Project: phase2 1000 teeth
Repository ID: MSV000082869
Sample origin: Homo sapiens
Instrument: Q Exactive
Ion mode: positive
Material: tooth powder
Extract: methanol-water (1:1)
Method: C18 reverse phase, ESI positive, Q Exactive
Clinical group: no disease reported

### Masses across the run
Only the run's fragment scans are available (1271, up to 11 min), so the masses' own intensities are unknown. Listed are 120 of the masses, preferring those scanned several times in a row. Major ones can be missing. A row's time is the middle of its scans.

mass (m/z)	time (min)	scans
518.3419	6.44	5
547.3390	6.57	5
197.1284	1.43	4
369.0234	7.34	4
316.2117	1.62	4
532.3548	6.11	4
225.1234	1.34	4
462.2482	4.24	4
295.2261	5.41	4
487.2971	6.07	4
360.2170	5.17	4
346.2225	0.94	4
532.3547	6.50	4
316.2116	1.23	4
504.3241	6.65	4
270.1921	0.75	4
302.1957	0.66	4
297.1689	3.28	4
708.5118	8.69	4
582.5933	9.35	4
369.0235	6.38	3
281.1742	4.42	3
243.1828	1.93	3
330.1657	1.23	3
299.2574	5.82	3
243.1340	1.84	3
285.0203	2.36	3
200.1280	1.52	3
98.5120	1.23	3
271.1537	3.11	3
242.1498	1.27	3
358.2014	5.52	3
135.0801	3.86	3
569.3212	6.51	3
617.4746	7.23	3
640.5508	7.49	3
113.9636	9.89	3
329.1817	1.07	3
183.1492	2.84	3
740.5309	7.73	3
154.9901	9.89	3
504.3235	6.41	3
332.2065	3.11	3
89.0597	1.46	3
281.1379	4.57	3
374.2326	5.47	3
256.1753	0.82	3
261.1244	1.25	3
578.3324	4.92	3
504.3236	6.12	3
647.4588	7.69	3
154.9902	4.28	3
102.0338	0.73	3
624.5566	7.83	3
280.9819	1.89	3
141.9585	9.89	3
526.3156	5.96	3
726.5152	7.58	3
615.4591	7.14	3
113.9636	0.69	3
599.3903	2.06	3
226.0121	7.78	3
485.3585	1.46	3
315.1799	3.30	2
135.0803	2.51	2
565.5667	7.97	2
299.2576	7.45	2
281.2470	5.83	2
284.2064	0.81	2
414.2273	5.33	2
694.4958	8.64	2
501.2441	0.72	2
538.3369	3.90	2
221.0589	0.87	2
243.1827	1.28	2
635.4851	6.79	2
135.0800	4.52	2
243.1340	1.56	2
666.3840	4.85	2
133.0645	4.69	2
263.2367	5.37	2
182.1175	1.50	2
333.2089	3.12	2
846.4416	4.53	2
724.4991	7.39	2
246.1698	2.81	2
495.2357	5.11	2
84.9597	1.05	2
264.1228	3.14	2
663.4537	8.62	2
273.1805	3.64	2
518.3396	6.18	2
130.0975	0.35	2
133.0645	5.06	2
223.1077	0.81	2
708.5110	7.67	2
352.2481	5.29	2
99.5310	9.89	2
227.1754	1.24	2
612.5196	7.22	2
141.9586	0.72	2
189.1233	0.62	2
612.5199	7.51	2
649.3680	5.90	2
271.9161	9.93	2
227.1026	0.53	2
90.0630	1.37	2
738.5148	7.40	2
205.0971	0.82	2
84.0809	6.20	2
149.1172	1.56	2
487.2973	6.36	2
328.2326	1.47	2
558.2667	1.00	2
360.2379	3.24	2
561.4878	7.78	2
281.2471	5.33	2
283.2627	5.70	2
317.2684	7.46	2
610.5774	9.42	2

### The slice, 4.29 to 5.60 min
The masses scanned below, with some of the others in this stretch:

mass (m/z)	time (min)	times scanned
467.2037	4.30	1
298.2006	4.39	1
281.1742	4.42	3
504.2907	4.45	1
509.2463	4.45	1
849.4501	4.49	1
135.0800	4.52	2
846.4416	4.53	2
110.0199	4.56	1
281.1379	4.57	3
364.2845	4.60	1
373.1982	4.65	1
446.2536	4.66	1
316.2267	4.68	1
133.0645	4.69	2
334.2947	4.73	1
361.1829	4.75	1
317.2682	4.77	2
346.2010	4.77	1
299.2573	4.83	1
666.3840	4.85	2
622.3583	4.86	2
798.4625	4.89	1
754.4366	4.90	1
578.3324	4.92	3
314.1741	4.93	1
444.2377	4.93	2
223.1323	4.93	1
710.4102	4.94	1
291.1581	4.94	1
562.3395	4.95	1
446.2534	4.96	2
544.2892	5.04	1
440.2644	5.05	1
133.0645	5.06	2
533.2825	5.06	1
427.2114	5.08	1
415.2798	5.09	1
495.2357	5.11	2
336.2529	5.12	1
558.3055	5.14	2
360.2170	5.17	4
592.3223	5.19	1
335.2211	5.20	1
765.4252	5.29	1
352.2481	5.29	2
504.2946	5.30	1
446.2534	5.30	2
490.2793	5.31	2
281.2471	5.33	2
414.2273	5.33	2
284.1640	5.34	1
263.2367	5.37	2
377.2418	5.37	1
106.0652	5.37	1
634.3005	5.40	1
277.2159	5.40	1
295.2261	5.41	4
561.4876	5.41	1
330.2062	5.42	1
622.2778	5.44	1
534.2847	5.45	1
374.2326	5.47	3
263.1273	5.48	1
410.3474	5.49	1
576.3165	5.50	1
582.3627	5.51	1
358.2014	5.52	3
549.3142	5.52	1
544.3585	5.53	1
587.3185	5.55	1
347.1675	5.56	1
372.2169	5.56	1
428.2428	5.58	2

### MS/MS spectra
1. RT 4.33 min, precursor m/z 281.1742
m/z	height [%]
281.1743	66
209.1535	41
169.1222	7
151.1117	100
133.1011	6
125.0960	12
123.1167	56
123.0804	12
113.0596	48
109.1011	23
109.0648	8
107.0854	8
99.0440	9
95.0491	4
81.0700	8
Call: Composition C16H25O4+; not identified further. Estimated probability 0.99.
Annotated peaks:
81.0700 C6H9+
95.0491 C6H7O+
99.0440 C5H7O2+
107.0854 C8H11+
109.0648 C7H9O+
109.1011 C8H13+
113.0596 C6H9O2+
123.0804 C8H11O+
123.1167 C9H15+
125.0960 C8H13O+
133.1011 C10H13+
151.1117 C10H15O+
169.1222 C10H17O2+
209.1535 C13H21O2+
281.1743 C16H25O4+ precursor

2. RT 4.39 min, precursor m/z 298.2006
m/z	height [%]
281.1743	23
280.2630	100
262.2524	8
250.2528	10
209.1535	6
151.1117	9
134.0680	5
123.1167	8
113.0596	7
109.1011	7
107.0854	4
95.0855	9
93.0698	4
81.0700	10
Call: Tentative composition C16H28NO4+. Some main peaks are unassigned, so the spectrum may be mixed.

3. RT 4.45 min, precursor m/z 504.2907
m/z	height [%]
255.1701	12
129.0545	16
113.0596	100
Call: C23H42N3O9+; most likely C23H38N2O9 as [M+NH4]+. No structure assigned. Estimated probability 0.99.
Annotated peaks:
113.0596 C6H9O2+
129.0545 C6H9O3+
255.1701 C13H23N2O3+

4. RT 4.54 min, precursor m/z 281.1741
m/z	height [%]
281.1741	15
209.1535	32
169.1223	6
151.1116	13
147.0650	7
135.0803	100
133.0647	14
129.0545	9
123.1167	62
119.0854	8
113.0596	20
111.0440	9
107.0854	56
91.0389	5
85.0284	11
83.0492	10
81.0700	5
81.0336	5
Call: Composition C16H25O4+; not identified further. Estimated probability 0.99.
Annotated peaks:
81.0336 C5H5O+
81.0700 C6H9+
83.0492 C5H7O+
85.0284 C4H5O2+
91.0389 C3H7O3+
107.0854 C8H11+
111.0440 C6H7O2+
113.0596 C6H9O2+
119.0854 C9H11+
123.1167 C9H15+
129.0545 C6H9O3+
133.0647 C9H9O+
135.0803 C9H11O+
147.0650 C6H11O4+
151.1116 C10H15O+
169.1223 C10H17O2+
209.1535 C13H21O2+
281.1741 C16H25O4+ precursor

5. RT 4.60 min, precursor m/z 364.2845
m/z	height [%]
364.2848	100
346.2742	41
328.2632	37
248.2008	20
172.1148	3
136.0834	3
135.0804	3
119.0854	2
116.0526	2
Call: Composition C22H38NO3+; not identified further. Estimated probability 0.99.
Annotated peaks:
119.0854 C9H11+
135.0804 C9H11O+
248.2008 C16H26NO+
328.2632 C22H34NO+
346.2742 C22H36NO2+
364.2848 C22H38NO3+ precursor

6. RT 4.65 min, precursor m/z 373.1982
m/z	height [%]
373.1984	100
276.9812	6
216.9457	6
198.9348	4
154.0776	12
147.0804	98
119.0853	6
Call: Tentative composition C20H30NaO5+. Estimated probability 0.87.
Annotated peaks:
119.0853 C9H11+
147.0804 C10H11O+
154.0776 C12H10+•
373.1984 C20H30NaO5+ precursor

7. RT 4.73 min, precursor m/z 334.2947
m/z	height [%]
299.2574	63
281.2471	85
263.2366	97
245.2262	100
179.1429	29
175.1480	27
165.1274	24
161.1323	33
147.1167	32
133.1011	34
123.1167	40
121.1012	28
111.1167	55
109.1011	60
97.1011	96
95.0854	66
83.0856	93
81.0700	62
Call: [M+NH4]+ of C18H36O4; probably 9,10-Dihydroxystearic acid, CCCCCCCCC(O)C(O)CCCCCCCC(=O)O or a near isomer. Estimated probability 0.88. Class: Fatty Acyls.
Annotated peaks:
81.0700 C6H9+
83.0856 C6H11+
95.0854 C7H11+
97.1011 C7H13+
109.1011 C8H13+
111.1167 C8H15+
121.1012 C9H13+
123.1167 C9H15+
133.1011 C10H13+
147.1167 C11H15+
161.1323 C12H17+
165.1274 C11H17O+
175.1480 C13H19+
179.1429 C12H19O+
245.2262 C18H29+
263.2366 C18H31O+
281.2471 C18H33O2+
299.2574 C18H35O3+
Structure candidates for C18H36O4 [M+NH4]+, most likely first:
47% 9,10-Dihydroxystearic acid, CCCCCCCCC(O)C(O)CCCCCCCC(=O)O
5% 9,18-dihydroxyoctadecanoic acid, O=C(O)CCCCCCCC(O)CCCCCCCCCO
4% 10,11-dihydroxy stearic acid, CCCCCCCC(O)C(O)CCCCCCCCC(=O)O
4% 10,18-dihydroxyoctadecanoic acid, O=C(O)CCCCCCCCC(O)CCCCCCCCO
3% 8,10-dihydroxyoctadecanoic acid, CCCCCCCCC(O)CC(O)CCCCCCC(=O)O
37% none of these

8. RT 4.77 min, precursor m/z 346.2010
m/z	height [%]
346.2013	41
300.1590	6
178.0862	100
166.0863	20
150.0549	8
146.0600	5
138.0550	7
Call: Composition C20H28NO4+; not identified further. Estimated probability 1.00. Class: Benzene and substituted derivatives.
Annotated peaks:
138.0550 C7H8NO2+
146.0600 C9H8NO+
150.0549 C8H8NO2+
166.0863 C9H12NO2+
178.0862 C10H12NO2+
300.1590 C18H22NO3+
346.2013 C20H28NO4+ precursor

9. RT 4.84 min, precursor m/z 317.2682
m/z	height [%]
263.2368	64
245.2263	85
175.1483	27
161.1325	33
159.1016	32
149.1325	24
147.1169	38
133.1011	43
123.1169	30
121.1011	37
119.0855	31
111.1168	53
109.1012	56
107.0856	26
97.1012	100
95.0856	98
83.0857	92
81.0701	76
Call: Comes out with scan 7, and together they fit one molecule, C18H36O4, as [M+NH4]+ there and [M+H]+ here. That would make the ion C18H37O4+.
Annotated peaks:
81.0701 C6H9+
83.0857 C6H11+
95.0856 C7H11+
97.1012 C7H13+
107.0856 C8H11+
109.1012 C8H13+
111.1168 C8H15+
119.0855 C9H11+
121.1011 C9H13+
123.1169 C9H15+
133.1011 C10H13+
147.1169 C11H15+
149.1325 C11H17+
159.1016 C8H15O3+
161.1325 C12H17+
245.2263 C18H29+
263.2368 C18H31O+

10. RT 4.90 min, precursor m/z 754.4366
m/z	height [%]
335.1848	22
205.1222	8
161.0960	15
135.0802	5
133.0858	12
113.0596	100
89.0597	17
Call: C39H64NO13+; most likely C39H60O13 as [M+NH4]+. No structure assigned. Estimated probability 0.94.
Annotated peaks:
89.0597 C4H9O2+
113.0596 C6H9O2+
133.0858 C6H13O3+
135.0802 C9H11O+
161.0960 C11H13O+
205.1222 C13H17O2+
335.1848 C19H27O5+
Structure candidates for C39H60O13 [M+NH4]+, most likely first:
17% C=C(C)C(=O)OCCOCCOCCOc1ccc(C(C)(C)c2ccc(OCCOCCOCCOCCOCCOCCOCCO)cc2)cc1 (in silico)
83% none of these

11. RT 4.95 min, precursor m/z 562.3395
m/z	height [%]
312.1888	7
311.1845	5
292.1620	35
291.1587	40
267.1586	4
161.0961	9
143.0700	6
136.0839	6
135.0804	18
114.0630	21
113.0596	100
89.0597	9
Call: By mass alone: 135.0804 C9H11O+, 113.0596 C6H9O2+, 89.0597 C4H9O2+.

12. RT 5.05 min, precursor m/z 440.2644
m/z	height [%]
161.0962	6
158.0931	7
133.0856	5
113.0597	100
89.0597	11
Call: Tentative composition C23H38NO7+. Estimated probability 0.79.
Annotated peaks:
89.0597 C4H9O2+
113.0597 C6H9O2+
133.0856 C6H13O3+
161.0962 C11H13O+

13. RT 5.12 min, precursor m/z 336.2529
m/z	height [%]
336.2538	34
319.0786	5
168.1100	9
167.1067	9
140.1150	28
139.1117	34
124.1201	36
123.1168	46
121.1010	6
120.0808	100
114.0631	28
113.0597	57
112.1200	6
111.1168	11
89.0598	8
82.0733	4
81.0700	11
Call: Composition C20H34NO3+; not identified further. Estimated probability 0.99.
Annotated peaks:
81.0700 C6H9+
111.1168 C8H15+
113.0597 C6H9O2+
120.0808 C8H10N+
121.1010 C9H13+
123.1168 C9H15+
139.1117 C9H15O+
167.1067 C10H15O2+
336.2538 C20H34NO3+ precursor

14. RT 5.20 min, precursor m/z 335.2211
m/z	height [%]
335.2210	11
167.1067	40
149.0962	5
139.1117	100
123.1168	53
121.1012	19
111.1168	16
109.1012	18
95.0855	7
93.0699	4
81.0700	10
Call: Composition C20H31O4+; not identified further. Estimated probability 0.99.
Annotated peaks:
81.0700 C6H9+
93.0699 C7H9+
95.0855 C7H11+
109.1012 C8H13+
111.1168 C8H15+
121.1012 C9H13+
123.1168 C9H15+
139.1117 C9H15O+
149.0962 C10H13O+
167.1067 C10H15O2+
335.2210 C20H31O4+ precursor

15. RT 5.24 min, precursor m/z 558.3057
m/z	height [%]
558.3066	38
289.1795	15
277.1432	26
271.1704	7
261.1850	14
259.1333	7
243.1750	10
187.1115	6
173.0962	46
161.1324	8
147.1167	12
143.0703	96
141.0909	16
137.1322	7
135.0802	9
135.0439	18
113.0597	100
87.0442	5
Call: C31H44NO8+; most likely C31H40O8 as [M+NH4]+. No structure assigned. Estimated probability 0.92. Class: Benzene and substituted derivatives.
Annotated peaks:
87.0442 C4H7O2+
113.0597 C6H9O2+
135.0439 C8H7O2+
135.0802 C9H11O+
137.1322 C10H17+
141.0909 C8H13O2+
143.0703 C7H11O3+
147.1167 C11H15+
161.1324 C12H17+
173.0962 C12H13O+
187.1115 C13H15O+
243.1750 C17H23O+
259.1333 C16H19O3+
261.1850 C17H25O2+
271.1704 C18H23O2+
277.1432 C16H21O4+
289.1795 C18H25O3+
558.3066 C31H44NO8+ precursor
Structure candidates for C31H40O8 [M+NH4]+, most likely first:
16% C=C(C)C(=O)OCC(O)COc1ccc(C(C)(C)c2ccc(OCC(COC(=O)C(=C)C)OCC)cc2)cc1 (in silico)
7% C=C(C)C(=O)OCC(O)COc1c(C)cc(Cc2cc(C)c(OCC(O)COC(=O)C(=C)C)c(C)c2)cc1C
77% none of these

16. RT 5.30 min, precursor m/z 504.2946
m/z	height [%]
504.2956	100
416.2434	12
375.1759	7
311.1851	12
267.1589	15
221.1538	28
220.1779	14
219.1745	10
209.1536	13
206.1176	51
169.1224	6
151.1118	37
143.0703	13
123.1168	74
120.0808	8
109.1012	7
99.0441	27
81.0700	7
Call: Tentative composition C28H42NO7+. Estimated probability 0.59.
Annotated peaks:
81.0700 C6H9+
99.0441 C5H7O2+
109.1012 C8H13+
120.0808 C8H10N+
123.1168 C9H15+
143.0703 C7H11O3+
151.1118 C10H15O+
169.1224 C10H17O2+
206.1176 C12H16NO2+
209.1536 C13H21O2+
219.1745 C15H23O+
221.1538 C14H21O2+
267.1589 C15H23O4+
311.1851 C17H27O5+
416.2434 C24H34NO5+
504.2956 C28H42NO7+ precursor

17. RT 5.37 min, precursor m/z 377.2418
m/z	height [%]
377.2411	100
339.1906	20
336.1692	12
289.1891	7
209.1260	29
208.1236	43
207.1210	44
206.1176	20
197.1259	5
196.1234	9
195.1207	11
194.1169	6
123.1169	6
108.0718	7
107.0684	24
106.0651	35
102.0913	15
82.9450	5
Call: By mass alone: 123.1169 C9H15+, 106.0651 C7H8N+, 102.0913 C5H12NO+.

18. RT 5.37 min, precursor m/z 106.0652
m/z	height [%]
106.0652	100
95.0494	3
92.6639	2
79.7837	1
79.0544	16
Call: Composition C7H8N+; not identified further. Estimated probability 0.99.
Annotated peaks:
79.0544 C6H7+
106.0652 C7H8N+ precursor

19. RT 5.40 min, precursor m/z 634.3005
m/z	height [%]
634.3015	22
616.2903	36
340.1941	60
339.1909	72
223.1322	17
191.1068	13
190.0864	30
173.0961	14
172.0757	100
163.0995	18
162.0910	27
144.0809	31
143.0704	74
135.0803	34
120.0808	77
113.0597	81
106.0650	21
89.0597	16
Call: Mass differences fit H2O to 616.2903. By mass alone: 144.0809 C10H10N+, 143.0704 C7H11O3+, 135.0803 C9H11O+, 120.0808 C8H10N+, 113.0597 C6H9O2+, 106.0650 C7H8N+, 89.0597 C4H9O2+.

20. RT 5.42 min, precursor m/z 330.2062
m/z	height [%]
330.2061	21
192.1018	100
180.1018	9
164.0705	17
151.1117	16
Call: Composition C20H28NO3+; not identified further. Estimated probability 1.00. Class: Benzene and substituted derivatives.
Annotated peaks:
151.1117 C10H15O+
164.0705 C9H10NO2+
180.1018 C10H14NO2+
192.1018 C11H14NO2+
330.2061 C20H28NO3+ precursor

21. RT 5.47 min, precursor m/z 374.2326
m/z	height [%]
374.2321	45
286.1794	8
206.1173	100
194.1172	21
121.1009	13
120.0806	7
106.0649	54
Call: Composition C22H32NO4+; not identified further. Estimated probability 0.95.
Annotated peaks:
106.0649 C7H8N+
120.0806 C8H10N+
121.1009 C9H13+
194.1172 C11H16NO2+
206.1173 C12H16NO2+
286.1794 C18H24NO2+
374.2321 C22H32NO4+ precursor

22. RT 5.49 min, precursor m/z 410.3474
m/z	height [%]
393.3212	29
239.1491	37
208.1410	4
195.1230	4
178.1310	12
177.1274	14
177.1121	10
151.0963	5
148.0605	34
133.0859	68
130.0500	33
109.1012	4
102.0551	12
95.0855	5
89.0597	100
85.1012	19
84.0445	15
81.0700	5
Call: Composition C21H48NO6+; not identified further. Estimated probability 0.99. Class: Organooxygen compounds.
Annotated peaks:
81.0700 C6H9+
85.1012 C6H13+
95.0855 C7H11+
109.1012 C8H13+
151.0963 C6H15O4+
177.1274 C12H17O+
195.1230 C8H19O5+
239.1491 C10H23O6+
393.3212 C21H45O6+

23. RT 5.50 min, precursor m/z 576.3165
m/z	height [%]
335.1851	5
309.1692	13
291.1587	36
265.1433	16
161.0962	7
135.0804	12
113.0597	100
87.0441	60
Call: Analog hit: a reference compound | C=C(C)C(=O)OCCOCCOCCOc1ccc(C(C)(C)c2ccc(OCCOCCOCCOC(=O)C(=C)C)cc2)cc1 | [M+NH4]+ | delta -70.0419 | -C4H6O. Likely C31H42O9, observed as [M+NH4]+. The formula is firmer than the structure.
Annotated peaks:
87.0441 C4H7O2+
113.0597 C6H9O2+
135.0804 C9H11O+
161.0962 C11H13O+
265.1433 C15H21O4+
291.1587 C17H23O4+
309.1692 C17H25O5+
335.1851 C19H27O5+

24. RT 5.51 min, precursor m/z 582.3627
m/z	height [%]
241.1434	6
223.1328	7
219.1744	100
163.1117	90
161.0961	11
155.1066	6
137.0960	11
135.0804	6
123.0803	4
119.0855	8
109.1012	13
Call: Tentative formulas, best first: C31H52NO9+ 0.82. Assuming C31H52NO9+: fragment formulas: 241.1434 C13H21O4+, 223.1328 C13H19O3+, 219.1744 C15H23O+, 163.1117 C11H15O+, 161.0961 C11H13O+, 155.1066 C9H15O2+, 137.0960 C9H13O+, 135.0804 C9H11O+, 123.0803 C8H11O+, 119.0855 C9H11+, 109.1012 C8H13+.

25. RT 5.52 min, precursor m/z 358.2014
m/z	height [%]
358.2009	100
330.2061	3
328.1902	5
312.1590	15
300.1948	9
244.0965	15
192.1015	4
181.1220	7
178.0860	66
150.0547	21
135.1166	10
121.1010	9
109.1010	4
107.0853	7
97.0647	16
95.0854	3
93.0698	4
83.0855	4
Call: Composition C21H28NO4+; not identified further. Estimated probability 1.00.
Annotated peaks:
83.0855 C6H11+
93.0698 C7H9+
95.0854 C7H11+
97.0647 C6H9O+
107.0853 C8H11+
109.1010 C8H13+
121.1010 C9H13+
135.1166 C10H15+
150.0547 C8H8NO2+
178.0860 C10H12NO2+
181.1220 C11H17O2+
192.1015 C11H14NO2+
244.0965 C14H14NO3+
300.1948 C19H26NO2+
312.1590 C19H22NO3+
328.1902 C20H26NO3+
330.2061 C20H28NO3+
358.2009 C21H28NO4+ precursor

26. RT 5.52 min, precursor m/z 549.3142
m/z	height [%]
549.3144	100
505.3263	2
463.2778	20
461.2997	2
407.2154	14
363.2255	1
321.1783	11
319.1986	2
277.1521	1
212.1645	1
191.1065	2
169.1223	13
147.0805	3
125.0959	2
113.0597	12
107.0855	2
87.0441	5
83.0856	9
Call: C27H46N2NaO8+; most likely C27H46N2O8 as [M+Na]+. No structure assigned. Estimated probability 0.91. Class: Carboxylic acids and derivatives.
Annotated peaks:
83.0856 C6H11+
87.0441 C4H7O2+
107.0855 C8H11+
113.0597 C6H9O2+
125.0959 C8H13O+
147.0805 C10H11O+
169.1223 C10H17O2+
191.1065 C12H15O2+
212.1645 C12H22NO2+
277.1521 C13H22N2NaO3+
319.1986 C16H28N2NaO3+
321.1783 C15H26N2NaO4+
363.2255 C18H32N2NaO4+
407.2154 C19H32N2NaO6+
463.2778 C23H40N2NaO6+
505.3263 C26H46N2NaO6+
549.3144 C27H46N2NaO8+ precursor

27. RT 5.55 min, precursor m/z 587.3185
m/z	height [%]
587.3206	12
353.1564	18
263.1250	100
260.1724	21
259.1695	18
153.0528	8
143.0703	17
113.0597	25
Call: By mass alone: 143.0703 C7H11O3+, 113.0597 C6H9O2+.

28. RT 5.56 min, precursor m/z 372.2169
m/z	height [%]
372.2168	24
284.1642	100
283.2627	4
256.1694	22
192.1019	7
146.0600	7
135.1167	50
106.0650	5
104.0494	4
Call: Composition C22H30NO4+; not identified further. Estimated probability 0.98.
Annotated peaks:
104.0494 C7H6N+
106.0650 C7H8N+
135.1167 C10H15+
146.0600 C9H8NO+
192.1019 C11H14NO2+
256.1694 C17H22NO+
284.1642 C18H22NO2+
372.2168 C22H30NO4+ precursor

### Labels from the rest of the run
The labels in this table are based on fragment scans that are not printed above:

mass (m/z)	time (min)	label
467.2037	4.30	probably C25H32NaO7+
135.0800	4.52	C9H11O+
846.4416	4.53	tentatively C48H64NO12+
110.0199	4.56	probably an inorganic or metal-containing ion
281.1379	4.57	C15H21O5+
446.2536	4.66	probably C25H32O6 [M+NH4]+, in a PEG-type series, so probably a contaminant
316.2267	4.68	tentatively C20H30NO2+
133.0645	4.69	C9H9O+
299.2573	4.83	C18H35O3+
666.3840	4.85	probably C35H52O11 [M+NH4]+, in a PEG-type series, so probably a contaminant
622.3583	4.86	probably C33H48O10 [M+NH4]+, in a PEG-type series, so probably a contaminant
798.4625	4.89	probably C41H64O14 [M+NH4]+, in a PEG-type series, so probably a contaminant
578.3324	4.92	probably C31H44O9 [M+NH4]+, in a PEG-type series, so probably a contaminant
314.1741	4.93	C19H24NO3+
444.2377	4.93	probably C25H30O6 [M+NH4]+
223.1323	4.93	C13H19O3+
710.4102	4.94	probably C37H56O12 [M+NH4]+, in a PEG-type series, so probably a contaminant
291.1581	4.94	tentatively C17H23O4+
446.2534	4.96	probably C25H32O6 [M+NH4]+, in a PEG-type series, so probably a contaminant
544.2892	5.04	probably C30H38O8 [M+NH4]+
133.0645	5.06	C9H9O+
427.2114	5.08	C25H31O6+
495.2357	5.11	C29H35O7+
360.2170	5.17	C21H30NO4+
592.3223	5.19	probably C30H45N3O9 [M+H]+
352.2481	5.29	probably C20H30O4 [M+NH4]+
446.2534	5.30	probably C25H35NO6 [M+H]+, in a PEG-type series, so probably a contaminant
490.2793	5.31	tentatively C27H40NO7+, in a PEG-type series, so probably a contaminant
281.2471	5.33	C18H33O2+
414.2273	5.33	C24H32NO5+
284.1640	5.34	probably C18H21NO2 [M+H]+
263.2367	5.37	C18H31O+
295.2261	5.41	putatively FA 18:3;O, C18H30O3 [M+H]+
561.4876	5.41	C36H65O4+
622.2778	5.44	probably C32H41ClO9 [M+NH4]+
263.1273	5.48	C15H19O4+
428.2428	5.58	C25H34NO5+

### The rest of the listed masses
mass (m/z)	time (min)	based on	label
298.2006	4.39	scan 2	tentatively C16H28NO4+ (the spectrum may be mixed)
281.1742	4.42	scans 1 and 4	C16H25O4+
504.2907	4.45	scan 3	probably C23H38N2O9 [M+NH4]+
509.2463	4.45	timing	probably [M+Na]+ of the molecule that gives 504.2907 (C23H38N2O9)
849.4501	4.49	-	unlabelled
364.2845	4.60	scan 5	C22H38NO3+
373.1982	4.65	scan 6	tentatively C20H30NaO5+
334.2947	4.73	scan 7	likely 9,10-Dihydroxystearic acid or an isomer, C18H36O4 [M+NH4]+
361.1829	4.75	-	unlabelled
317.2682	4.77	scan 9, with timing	probably [M+H]+ of the molecule that gives 334.2947 (likely 9,10-Dihydroxystearic acid or an isomer)
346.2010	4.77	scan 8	C20H28NO4+
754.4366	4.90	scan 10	probably C39H60O13 [M+NH4]+, in a PEG-type series, so probably a contaminant
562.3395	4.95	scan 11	unlabelled
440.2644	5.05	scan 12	tentatively C23H38NO7+
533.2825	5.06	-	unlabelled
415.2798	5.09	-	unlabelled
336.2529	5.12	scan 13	C20H34NO3+
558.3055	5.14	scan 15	probably C31H40O8 [M+NH4]+
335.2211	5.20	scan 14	C20H31O4+
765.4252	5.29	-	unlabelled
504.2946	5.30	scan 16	tentatively C28H42NO7+
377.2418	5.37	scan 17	unlabelled
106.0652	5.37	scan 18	C7H8N+
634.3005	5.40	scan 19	unlabelled
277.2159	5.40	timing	probably [M+H-H2O]+ of the molecule that gives 295.2261 (putatively FA 18:3;O)
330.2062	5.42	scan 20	C20H28NO3+
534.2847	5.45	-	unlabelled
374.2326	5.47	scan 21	C22H32NO4+
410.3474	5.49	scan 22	C21H48NO6+
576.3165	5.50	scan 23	probably C31H42O9 [M+NH4]+
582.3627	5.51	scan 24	unlabelled
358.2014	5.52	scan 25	C21H28NO4+
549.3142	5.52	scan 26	probably C27H46N2O8 [M+Na]+
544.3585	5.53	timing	probably [M+NH4]+ of the molecule that gives 549.3142 (C27H46N2O8)
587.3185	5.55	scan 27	unlabelled
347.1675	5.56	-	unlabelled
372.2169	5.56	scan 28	C22H30NO4+

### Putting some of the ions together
- At 4.45 min, 2 masses probably come from one molecule, C23H38N2O9: 504.2907 [M+NH4]+ and 509.2463 [M+Na]+.
- At 4.73 min, 2 masses probably come from one molecule, likely 9,10-Dihydroxystearic acid or an isomer (C18H36O4): 334.2947 [M+NH4]+ and 317.2682 [M+H]+.
- At 5.41 min, 2 masses probably come from one molecule, putatively FA 18:3;O (C18H30O3): 295.2261 [M+H]+ and 277.2159 [M+H-H2O]+.
- At 5.52 min, 2 masses probably come from one molecule, C27H46N2O8: 549.3142 [M+Na]+ and 544.3585 [M+NH4]+.